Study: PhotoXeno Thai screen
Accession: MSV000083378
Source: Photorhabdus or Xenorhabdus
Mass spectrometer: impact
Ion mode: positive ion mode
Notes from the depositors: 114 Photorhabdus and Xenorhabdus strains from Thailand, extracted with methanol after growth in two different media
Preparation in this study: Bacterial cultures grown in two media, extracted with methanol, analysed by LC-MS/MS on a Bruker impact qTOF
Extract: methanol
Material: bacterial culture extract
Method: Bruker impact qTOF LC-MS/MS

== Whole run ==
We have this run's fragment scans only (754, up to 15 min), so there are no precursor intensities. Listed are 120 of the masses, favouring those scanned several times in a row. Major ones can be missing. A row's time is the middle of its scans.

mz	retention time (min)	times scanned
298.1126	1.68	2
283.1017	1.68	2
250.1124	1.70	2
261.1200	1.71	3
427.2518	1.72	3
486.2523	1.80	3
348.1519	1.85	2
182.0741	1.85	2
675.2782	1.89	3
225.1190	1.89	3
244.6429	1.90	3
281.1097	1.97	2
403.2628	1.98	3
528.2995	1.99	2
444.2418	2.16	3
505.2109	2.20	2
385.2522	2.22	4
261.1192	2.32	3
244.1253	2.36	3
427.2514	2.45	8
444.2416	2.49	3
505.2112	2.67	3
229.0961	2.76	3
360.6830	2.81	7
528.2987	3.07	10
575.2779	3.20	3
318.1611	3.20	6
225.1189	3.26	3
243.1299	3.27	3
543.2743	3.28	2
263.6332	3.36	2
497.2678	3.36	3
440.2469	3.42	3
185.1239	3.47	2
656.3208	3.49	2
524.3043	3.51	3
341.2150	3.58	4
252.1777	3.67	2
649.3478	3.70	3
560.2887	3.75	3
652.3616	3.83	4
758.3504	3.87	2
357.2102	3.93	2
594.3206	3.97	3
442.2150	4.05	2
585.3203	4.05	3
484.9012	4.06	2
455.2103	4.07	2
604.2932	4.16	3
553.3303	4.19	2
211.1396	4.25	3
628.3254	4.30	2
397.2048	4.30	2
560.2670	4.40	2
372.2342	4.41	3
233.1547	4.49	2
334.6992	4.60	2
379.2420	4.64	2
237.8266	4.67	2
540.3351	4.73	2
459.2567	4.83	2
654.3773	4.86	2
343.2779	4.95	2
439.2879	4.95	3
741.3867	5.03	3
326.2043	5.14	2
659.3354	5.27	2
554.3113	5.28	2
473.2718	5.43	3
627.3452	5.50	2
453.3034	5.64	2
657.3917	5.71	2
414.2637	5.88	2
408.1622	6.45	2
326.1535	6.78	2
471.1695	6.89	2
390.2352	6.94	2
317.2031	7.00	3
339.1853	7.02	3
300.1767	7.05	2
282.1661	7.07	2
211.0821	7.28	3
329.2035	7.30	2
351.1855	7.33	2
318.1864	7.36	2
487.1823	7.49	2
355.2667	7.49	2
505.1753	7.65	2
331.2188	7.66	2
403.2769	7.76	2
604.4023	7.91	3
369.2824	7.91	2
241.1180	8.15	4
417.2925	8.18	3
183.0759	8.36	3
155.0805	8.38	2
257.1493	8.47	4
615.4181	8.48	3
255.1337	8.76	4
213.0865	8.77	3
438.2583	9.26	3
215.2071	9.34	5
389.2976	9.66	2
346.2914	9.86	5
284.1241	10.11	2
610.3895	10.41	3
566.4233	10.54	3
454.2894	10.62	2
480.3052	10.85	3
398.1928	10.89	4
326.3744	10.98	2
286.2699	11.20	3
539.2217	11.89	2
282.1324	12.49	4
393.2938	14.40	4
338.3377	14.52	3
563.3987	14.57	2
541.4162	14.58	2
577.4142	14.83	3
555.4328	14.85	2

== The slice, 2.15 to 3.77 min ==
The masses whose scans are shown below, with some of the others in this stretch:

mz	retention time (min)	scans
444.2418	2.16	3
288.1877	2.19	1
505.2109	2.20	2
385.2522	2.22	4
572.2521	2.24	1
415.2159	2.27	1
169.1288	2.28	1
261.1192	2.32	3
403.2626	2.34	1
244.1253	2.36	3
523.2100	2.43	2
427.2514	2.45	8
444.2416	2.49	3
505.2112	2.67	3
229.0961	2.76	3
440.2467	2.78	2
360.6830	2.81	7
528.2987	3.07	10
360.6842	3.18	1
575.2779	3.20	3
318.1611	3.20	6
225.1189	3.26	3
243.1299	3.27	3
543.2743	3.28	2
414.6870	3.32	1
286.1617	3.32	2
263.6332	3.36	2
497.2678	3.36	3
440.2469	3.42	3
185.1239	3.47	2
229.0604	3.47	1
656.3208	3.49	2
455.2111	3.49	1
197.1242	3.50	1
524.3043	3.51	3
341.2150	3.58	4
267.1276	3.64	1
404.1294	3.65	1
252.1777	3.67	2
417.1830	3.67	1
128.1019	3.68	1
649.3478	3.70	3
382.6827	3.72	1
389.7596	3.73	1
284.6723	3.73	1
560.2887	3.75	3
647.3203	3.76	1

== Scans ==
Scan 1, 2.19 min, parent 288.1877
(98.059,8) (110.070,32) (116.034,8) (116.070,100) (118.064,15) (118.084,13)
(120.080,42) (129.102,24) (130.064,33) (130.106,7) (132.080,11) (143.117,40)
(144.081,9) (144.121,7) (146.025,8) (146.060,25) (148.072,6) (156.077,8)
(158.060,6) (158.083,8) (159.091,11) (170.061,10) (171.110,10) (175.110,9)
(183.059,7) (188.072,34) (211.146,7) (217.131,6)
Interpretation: Small ions: 118.084 C5H12NO2+, 116.070 C5H10NO2+.

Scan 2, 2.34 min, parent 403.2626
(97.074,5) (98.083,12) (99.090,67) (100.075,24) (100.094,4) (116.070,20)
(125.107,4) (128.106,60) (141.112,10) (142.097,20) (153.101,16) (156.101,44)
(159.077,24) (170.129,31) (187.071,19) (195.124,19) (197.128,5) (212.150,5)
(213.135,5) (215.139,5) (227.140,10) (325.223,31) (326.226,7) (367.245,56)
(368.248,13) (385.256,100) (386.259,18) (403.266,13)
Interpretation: Ion formula probably C17H35N6O5+. Another ion of the same compound would help confirm this.
Annotated peaks:
- 97.074 = C5H9N2+
- 99.090 = C5H11N2+
- 100.075 = C5H10NO+
- 116.070 = C5H10NO2+
- 125.107 = C7H13N2+
- 128.106 = C7H14NO+
- 141.112 = C6H13N4+
- 142.097 = C6H12N3O+
- 153.101 = C8H13N2O+
- 156.101 = C8H14NO2+
- 159.077 = C6H11N2O3+
- 170.129 = C8H16N3O+
- 195.124 = C9H15N4O+
- 212.150 = C9H18N5O+ (loss of C8H17NO4)
- 213.135 = C9H17N4O2+ (loss of C8H18N2O3)
- 215.139 = C10H19N2O3+ (loss of C7H16N4O2)
- 325.223 = C16H29N4O3+ (loss of CH6N2O2)
- 367.245 = C17H31N6O3+ (loss of 2 H2O)
- 385.256 = C17H33N6O4+ (loss of H2O)
- 403.266 = C17H35N6O5+ (precursor)

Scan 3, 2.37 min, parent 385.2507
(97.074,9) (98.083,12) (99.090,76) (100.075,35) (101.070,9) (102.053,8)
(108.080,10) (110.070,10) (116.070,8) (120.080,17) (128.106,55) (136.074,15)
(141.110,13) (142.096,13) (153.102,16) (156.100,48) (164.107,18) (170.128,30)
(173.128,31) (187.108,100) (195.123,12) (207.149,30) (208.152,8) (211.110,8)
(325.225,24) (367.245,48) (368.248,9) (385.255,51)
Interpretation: Likely formula C17H32N6O4 ([M+H]+, ion C17H33N6O4+).
Annotated peaks:
- 97.074 = C5H9N2+
- 99.090 = C5H11N2+
- 100.075 = C5H10NO+
- 101.070 = C4H9N2O+
- 102.053 = C4H8NO2+
- 108.080 = C7H10N+
- 110.070 = C5H8N3+
- 116.070 = C5H10NO2+
- 128.106 = C7H14NO+
- 136.074 = C8H10NO+
- 142.096 = C6H12N3O+
- 153.102 = C8H13N2O+
- 156.100 = C8H14NO2+
- 164.107 = C10H14NO+
- 170.128 = C8H16N3O+
- 173.128 = C8H17N2O2+
- 187.108 = C8H15N2O3+ (loss of C9H18N4O)
- 195.123 = C9H15N4O+ (loss of C8H18N2O3)
- 207.149 = C12H19N2O+ (loss of C5H14N4O3)
- 325.225 = C16H29N4O3+ (loss of CH4N2O)
- 367.245 = C17H31N6O3+ (loss of H2O)
- 385.255 = C17H33N6O4+ (precursor)

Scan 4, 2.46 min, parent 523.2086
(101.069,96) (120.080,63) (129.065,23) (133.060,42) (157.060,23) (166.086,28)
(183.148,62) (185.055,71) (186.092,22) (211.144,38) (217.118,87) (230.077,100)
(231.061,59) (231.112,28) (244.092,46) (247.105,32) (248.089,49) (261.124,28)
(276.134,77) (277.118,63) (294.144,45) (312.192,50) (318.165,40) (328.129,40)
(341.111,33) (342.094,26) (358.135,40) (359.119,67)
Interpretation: Likely formula C22H30N6O9 ([M+H]+, ion C22H31N6O9+). Class: Polypeptides.
Annotated peaks:
- 101.069 = C4H9N2O+
- 129.065 = C5H9N2O2+
- 133.060 = C4H9N2O3+
- 157.060 = C6H9N2O3+
- 166.086 = C9H12NO2+
- 183.148 = C10H19N2O+
- 186.092 = C12H12NO+
- 211.144 = C11H19N2O2+
- 230.077 = C8H12N3O5+
- 231.112 = C13H15N2O2+
- 244.092 = C9H14N3O5+
- 328.129 = C17H18N3O4+ (loss of C5H13N3O5)

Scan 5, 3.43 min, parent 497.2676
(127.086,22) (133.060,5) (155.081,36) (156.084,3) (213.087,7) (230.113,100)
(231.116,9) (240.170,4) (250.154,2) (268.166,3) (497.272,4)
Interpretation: [M+H]+ of C22H36N6O7; a weak lead is CCC(C)C(NC(=O)C1CCCN1C(=O)CN)C(=O)N1CCCC1C(=O)NC(CC(N)=O)C(=O)O or something close to it. Class: Polypeptides.
Annotated peaks:
- 127.086 = C6H11N2O+
- 133.060 = C4H9N2O3+
- 155.081 = C7H11N2O2+
- 497.272 = C22H37N6O7+ (precursor)

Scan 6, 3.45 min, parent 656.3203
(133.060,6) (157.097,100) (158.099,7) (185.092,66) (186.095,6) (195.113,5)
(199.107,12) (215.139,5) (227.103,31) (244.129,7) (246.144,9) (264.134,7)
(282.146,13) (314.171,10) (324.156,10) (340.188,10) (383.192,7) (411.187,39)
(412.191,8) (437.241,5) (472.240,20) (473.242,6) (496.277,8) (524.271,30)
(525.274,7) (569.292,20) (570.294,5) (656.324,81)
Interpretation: [M+H]+ of C28H45N7O11; a weak lead is CCC(C)C(NC(=O)C(CCC(=O)O)NC(=O)C1CCCN1C(=O)C1CCCN1C(=O)C(N)CO)C(=O)NC(CC(N)=O)C(=O)O or something close to it. Class: Polypeptides.
Annotated peaks:
- 133.060 = C4H9N2O3+
- 157.097 = C7H13N2O2+
- 185.092 = C8H13N2O3+
- 195.113 = C10H15N2O2+
- 199.107 = C9H15N2O3+
- 569.292 = C25H41N6O9+ (loss of C3H5NO2)
- 656.324 = C28H46N7O11+ (precursor)
Chance of each structure for C28H45N7O11 [M+H]+:
- CCC(C)C(NC(=O)C(CCC(=O)O)NC(=O)C1CCCN1C(=O)C1CCCN1C(=O)C(N)CO)C(=O)NC(CC(N)=O)C(=O)O (0.28)
- none of these (0.72)

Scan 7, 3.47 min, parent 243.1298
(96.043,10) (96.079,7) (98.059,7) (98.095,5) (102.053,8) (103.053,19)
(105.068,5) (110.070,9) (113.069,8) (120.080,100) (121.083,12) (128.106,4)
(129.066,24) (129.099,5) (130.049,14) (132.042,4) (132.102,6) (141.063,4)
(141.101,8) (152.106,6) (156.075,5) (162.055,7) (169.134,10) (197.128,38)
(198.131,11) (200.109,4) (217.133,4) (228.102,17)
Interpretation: Likely formula C11H18N2O4 ([M+H]+, ion C11H19N2O4+). A better scan would help confirm this.
Annotated peaks:
- 96.043 = C5H6NO+ (loss of C6H13NO3)
- 96.079 = C6H10N+ (loss of C5H9NO4)
- 98.059 = C5H8NO+ (loss of C6H11NO3)
- 98.095 = C6H12N+ (loss of C5H7NO4)
- 102.053 = C4H8NO2+ (loss of C7H11NO2)
- 103.053 = C8H7+
- 105.068 = C8H9+ (loss of C3H10N2O4)
- 113.069 = C5H9N2O+ (loss of C6H10O3)
- 129.066 = C5H9N2O2+ (loss of C6H10O2)
- 130.049 = C5H8NO3+ (loss of C6H11NO)
- 132.102 = C6H14NO2+ (loss of C5H5NO2)
- 141.101 = C7H13N2O+ (loss of C4H6O3)
- 152.106 = C9H14NO+ (loss of C2H5NO3)
- 162.055 = C9H8NO2+
- 169.134 = C9H17N2O+ (loss of C2H2O3)
- 197.128 = C10H17N2O2+ (loss of CH2O2)
Chance of each structure for C11H18N2O4 [M+H]+:
- Pyroglutamylleucine, CC(C)CC(NC(=O)C1CCC(=O)N1)C(=O)O (0.09)
- CC(C)CC1NC(=O)C(CCC(=O)O)NC1=O (0.04)
- none of these (0.87)

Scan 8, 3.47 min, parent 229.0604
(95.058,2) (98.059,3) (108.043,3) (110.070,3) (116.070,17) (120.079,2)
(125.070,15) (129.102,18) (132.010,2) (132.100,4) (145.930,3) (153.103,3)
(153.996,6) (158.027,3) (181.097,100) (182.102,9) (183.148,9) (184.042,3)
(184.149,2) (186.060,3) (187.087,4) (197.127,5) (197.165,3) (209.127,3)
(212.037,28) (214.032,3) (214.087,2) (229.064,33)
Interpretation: Tentative formulas, best first: C9H13N2O3S+, score 0.68. Top candidate: [M+H]+ of C9H12N2O3S. Assuming C9H13N2O3S+: assigned ions: 212.037 C9H10NO3S+, 181.097 C9H13N2O2+, 153.996 C6H4NO2S+, 129.102 C6H13N2O+, 125.070 C6H9N2O+, 116.070 C5H10NO2+.

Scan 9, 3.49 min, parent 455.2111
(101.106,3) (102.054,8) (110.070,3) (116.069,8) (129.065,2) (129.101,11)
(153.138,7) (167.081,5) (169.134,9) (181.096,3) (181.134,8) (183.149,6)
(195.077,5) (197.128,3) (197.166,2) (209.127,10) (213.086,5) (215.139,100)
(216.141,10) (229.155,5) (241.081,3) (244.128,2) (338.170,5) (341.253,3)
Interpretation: Likely formula C20H30N4O8 ([M+H]+, ion C20H31N4O8+).
Annotated peaks:
- 102.054 = C4H8NO2+
- 116.069 = C5H10NO2+
- 129.101 = C6H13N2O+
- 153.138 = C9H17N2+
- 167.081 = C8H11N2O2+
- 169.134 = C9H17N2O+
- 181.134 = C10H17N2O+
- 183.149 = C10H19N2O+
- 209.127 = C11H17N2O2+
- 213.086 = C9H13N2O4+
- 215.139 = C10H19N2O3+
- 338.170 = C16H24N3O5+ (loss of C4H7NO3)
Chance of each structure for C20H30N4O8 [M+H]+:
- CC(C)C(NC(=O)C1CCCN1C(=O)C(CCC(=O)O)NC(=O)C1CCC(=O)N1)C(=O)O (in silico) (0.16)
- none of these (0.84)

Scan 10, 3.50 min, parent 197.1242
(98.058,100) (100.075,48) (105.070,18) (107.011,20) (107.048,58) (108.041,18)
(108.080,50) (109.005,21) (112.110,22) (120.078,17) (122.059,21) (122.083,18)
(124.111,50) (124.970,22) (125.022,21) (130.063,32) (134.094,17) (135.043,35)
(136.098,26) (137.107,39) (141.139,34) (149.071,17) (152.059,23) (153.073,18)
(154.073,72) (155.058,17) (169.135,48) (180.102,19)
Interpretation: Small ions: 141.139 C8H17N2+, 112.110 C7H14N+.

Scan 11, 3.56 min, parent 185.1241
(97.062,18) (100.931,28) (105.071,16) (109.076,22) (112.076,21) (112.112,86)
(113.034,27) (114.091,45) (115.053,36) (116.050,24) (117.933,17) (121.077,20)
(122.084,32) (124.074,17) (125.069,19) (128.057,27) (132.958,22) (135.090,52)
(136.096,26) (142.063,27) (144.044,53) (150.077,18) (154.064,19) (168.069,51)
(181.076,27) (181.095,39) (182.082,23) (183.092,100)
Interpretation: Small ions: 112.112 C7H14N+.

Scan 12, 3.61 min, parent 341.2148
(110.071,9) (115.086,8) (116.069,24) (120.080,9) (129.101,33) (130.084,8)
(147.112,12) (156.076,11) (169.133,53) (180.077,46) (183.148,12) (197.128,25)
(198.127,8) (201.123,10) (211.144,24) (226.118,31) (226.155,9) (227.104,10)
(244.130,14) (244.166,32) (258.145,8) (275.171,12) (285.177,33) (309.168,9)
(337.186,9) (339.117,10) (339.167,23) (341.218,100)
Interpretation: Likely formula C16H28N4O4 ([M+H]+, ion C16H29N4O4+). A better scan would help confirm this.
Annotated peaks:
- 110.071 = C5H8N3+
- 115.086 = C5H11N2O+
- 116.069 = C5H10NO2+
- 129.101 = C6H13N2O+
- 147.112 = C6H15N2O2+ (loss of C10H14N2O2)
- 156.076 = C6H10N3O2+ (loss of C10H19NO2)
- 169.133 = C9H17N2O+ (loss of C7H12N2O3)
- 180.077 = C8H10N3O2+ (loss of C8H19NO2)
- 183.148 = C10H19N2O+ (loss of C6H10N2O3)
- 197.128 = C10H17N2O2+ (loss of C6H12N2O2)
- 198.127 = C14H16N+
- 201.123 = C9H17N2O3+ (loss of C7H12N2O)
- 211.144 = C11H19N2O2+ (loss of C5H10N2O2)
- 226.118 = C10H16N3O3+ (loss of C6H13NO)
- 226.155 = C11H20N3O2+ (loss of C5H9NO2)
- 244.166 = C11H22N3O3+ (loss of C5H7NO)
- 285.177 = C14H25N2O4+ (loss of C2H4N2)
- 341.218 = C16H29N4O4+ (precursor)
Chance of each structure for C16H28N4O4 [M+H]+:
- Pro-Lys-Pro, NCCCCC(NC(=O)C1CCCN1)C(=O)N1CCCC1C(=O)O (0.36)
- prolylprolyllysine, NCCCCC(NC(=O)C1CCCN1C(=O)C1CCCN1)C(=O)O (0.04)
- none of these (0.60)

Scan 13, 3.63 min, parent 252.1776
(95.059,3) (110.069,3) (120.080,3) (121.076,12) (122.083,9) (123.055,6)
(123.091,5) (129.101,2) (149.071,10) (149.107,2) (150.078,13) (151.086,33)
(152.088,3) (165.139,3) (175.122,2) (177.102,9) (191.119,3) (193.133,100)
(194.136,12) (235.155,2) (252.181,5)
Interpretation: No annotation.

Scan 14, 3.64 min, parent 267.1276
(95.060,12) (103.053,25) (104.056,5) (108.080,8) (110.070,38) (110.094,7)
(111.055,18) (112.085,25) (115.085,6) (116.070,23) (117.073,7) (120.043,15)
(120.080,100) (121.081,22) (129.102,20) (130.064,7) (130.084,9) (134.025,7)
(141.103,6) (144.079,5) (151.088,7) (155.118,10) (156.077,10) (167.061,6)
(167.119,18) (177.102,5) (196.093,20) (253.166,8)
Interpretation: Small ions: 141.103 C7H13N2O+, 116.070 C5H10NO2+, 115.085 C5H11N2O+.

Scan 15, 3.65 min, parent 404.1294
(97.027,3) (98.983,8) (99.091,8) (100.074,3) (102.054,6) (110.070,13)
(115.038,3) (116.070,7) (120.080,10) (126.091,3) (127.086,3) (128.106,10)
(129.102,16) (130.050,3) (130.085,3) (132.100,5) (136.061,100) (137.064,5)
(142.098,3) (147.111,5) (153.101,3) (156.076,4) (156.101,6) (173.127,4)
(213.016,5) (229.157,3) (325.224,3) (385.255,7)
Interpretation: Small ions: 116.070 C5H10NO2+, 102.054 C4H8NO2+, 99.091 C5H11N2+.

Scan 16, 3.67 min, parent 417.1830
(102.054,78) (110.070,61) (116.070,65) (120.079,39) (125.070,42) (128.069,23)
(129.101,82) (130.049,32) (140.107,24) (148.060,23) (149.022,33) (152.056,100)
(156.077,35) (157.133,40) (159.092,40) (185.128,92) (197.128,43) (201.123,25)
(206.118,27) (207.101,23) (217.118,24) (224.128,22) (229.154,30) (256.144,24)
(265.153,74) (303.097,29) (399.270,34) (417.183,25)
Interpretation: Ion formula probably C18H29N2O9+. A better scan would help confirm this.
Annotated peaks:
- 102.054 = C4H8NO2+
- 116.070 = C5H10NO2+
- 125.070 = C6H9N2O+
- 128.069 = C6H10NO2+
- 129.101 = C6H13N2O+
- 130.049 = C5H8NO3+
- 140.107 = C8H14NO+
- 148.060 = C5H10NO4+
- 149.022 = C8H5O3+
- 157.133 = C8H17N2O+
- 159.092 = C10H11N2+
- 185.128 = C9H17N2O2+
- 197.128 = C10H17N2O2+
- 201.123 = C9H17N2O3+
- 206.118 = C12H16NO2+
- 207.101 = C12H15O3+
- 217.118 = C9H17N2O4+
- 224.128 = C12H18NO3+ (loss of C6H11NO6)
- 229.154 = C11H21N2O3+ (loss of C7H8O6)
- 265.153 = C14H21N2O3+ (loss of C4H8O6)
- 303.097 = C15H15N2O5+
- 417.183 = C18H29N2O9+ (precursor)

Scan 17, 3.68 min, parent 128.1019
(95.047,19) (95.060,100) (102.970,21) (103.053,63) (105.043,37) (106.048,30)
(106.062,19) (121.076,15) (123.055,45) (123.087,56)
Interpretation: Not annotated.

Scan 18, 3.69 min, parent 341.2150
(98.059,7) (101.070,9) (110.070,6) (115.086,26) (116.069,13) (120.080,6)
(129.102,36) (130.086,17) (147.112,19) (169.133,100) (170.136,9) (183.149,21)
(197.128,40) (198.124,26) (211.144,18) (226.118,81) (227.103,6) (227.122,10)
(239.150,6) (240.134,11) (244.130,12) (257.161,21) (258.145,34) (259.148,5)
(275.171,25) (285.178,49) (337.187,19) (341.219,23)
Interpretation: Likely formula C16H28N4O4 ([M+H]+, ion C16H29N4O4+). A better scan would help confirm this.
Annotated peaks:
- 98.059 = C5H8NO+
- 101.070 = C4H9N2O+
- 110.070 = C5H8N3+
- 115.086 = C5H11N2O+
- 116.069 = C5H10NO2+
- 129.102 = C6H13N2O+
- 130.086 = C6H12NO2+
- 147.112 = C6H15N2O2+ (loss of C10H14N2O2)
- 169.133 = C9H17N2O+ (loss of C7H12N2O3)
- 183.149 = C10H19N2O+ (loss of C6H10N2O3)
- 197.128 = C10H17N2O2+ (loss of C6H12N2O2)
- 211.144 = C11H19N2O2+ (loss of C5H10N2O2)
- 226.118 = C10H16N3O3+ (loss of C6H13NO)
- 227.103 = C10H15N2O4+ (loss of C6H14N2)
- 239.150 = C11H19N4O2+ (loss of C5H10O2)
- 240.134 = C11H18N3O3+ (loss of C5H11NO)
- 285.178 = C14H25N2O4+ (loss of C2H4N2)
- 341.219 = C16H29N4O4+ (precursor)
Chance of each structure for C16H28N4O4 [M+H]+:
- Pro-Lys-Pro, NCCCCC(NC(=O)C1CCCN1)C(=O)N1CCCC1C(=O)O (0.36)
- prolylprolyllysine, NCCCCC(NC(=O)C1CCCN1C(=O)C1CCCN1)C(=O)O (0.04)
- none of these (0.60)

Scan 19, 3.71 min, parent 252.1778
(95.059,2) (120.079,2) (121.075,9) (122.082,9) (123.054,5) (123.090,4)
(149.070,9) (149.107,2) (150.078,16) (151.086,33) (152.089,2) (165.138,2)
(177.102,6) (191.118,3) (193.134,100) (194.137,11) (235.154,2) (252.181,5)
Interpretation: Ion formula probably C12H22N5O+. A better scan would help confirm this.
Annotated peaks:
- 121.075 = C7H9N2+ (loss of C5H13N3O)
- 123.054 = C6H7N2O+ (loss of C6H15N3)
- 123.090 = C7H11N2+ (loss of C5H11N3O)
- 149.070 = C8H9N2O+ (loss of C4H13N3)
- 151.086 = C8H11N2O+ (loss of C4H11N3)
- 177.102 = C10H13N2O+ (loss of C2H9N3)
- 193.134 = C11H17N2O+ (loss of CH5N3)
- 252.181 = C12H22N5O+ (precursor)
Chance of each structure for C12H21N5O [M+H]+:
- CC(C)C1C(=O)C(CCCNC(=N)N)=NC=C1N (0.12)
- CCC(C)c1ncc(CCCNC(=N)N)[nH]c1=O (in silico) (0.05)
- Arglecin, CC(C)Cc1ncc(CCCNC(=N)N)[nH]c1=O (0.04)
- none of these (0.79)

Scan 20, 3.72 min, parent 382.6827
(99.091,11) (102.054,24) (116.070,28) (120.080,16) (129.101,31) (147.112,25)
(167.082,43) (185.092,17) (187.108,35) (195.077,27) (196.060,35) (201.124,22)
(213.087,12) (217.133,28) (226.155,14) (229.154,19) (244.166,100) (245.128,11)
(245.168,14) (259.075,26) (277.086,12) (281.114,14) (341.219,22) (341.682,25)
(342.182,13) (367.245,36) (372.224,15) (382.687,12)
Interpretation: Small ions: 116.070 C5H10NO2+, 102.054 C4H8NO2+, 99.091 C5H11N2+.

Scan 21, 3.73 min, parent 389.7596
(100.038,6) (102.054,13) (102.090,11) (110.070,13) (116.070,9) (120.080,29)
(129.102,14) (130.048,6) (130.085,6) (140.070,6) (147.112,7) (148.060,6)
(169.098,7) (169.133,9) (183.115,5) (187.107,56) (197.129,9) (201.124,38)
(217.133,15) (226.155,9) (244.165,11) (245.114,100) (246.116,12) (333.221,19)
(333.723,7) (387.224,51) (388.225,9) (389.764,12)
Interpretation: Small ions: 116.070 C5H10NO2+, 102.054 C4H8NO2+.

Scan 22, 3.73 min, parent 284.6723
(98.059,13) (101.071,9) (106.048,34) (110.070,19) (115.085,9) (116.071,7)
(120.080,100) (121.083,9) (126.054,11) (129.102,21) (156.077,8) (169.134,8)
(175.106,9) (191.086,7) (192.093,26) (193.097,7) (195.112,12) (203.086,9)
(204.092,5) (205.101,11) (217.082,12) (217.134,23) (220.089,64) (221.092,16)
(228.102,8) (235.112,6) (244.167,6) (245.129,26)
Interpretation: No annotation.

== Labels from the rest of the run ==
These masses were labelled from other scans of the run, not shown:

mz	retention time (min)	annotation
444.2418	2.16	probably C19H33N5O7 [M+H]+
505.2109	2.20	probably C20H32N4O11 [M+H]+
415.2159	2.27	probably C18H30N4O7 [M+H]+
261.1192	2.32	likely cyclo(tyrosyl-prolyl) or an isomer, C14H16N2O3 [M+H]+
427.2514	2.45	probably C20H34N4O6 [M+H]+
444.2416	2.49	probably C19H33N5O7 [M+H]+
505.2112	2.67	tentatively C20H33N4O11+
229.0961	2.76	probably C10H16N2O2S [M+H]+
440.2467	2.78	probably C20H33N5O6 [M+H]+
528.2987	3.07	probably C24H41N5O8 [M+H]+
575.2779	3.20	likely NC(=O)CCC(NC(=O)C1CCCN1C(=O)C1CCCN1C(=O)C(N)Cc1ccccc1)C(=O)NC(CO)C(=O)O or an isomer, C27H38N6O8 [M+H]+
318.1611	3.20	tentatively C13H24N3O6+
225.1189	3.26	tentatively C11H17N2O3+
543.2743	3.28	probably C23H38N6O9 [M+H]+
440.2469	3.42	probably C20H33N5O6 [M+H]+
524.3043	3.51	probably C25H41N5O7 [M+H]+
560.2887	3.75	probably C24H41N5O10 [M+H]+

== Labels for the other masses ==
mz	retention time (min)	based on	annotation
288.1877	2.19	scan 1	unassigned
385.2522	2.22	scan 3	probably C17H32N6O4 [M+H]+
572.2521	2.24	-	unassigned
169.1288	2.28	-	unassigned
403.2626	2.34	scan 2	tentatively C17H35N6O5+
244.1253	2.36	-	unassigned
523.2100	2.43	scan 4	probably C22H30N6O9 [M+H]+
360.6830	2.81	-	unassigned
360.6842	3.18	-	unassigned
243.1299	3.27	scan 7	probably C11H18N2O4 [M+H]+
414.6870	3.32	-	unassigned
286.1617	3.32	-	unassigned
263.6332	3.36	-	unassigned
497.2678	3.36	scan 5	tentatively CCC(C)C(NC(=O)C1CCCN1C(=O)CN)C(=O)N1CCCC1C(=O)NC(CC(N)=O)C(=O)O or an isomer, C22H36N6O7 [M+H]+
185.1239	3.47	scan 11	unassigned
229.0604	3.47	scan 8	unassigned
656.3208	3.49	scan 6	tentatively CCC(C)C(NC(=O)C(CCC(=O)O)NC(=O)C1CCCN1C(=O)C1CCCN1C(=O)C(N)CO)C(=O)NC(CC(N)=O)C(=O)O or an isomer, C28H45N7O11 [M+H]+
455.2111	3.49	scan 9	probably C20H30N4O8 [M+H]+
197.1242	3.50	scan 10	unassigned
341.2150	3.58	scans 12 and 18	probably C16H28N4O4 [M+H]+
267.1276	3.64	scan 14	unassigned
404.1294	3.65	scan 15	unassigned
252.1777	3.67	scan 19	tentatively C12H22N5O+
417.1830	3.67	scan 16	tentatively C18H29N2O9+
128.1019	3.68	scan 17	unassigned
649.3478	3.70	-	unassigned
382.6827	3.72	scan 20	unassigned
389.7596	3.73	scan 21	unassigned
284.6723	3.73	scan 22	unassigned
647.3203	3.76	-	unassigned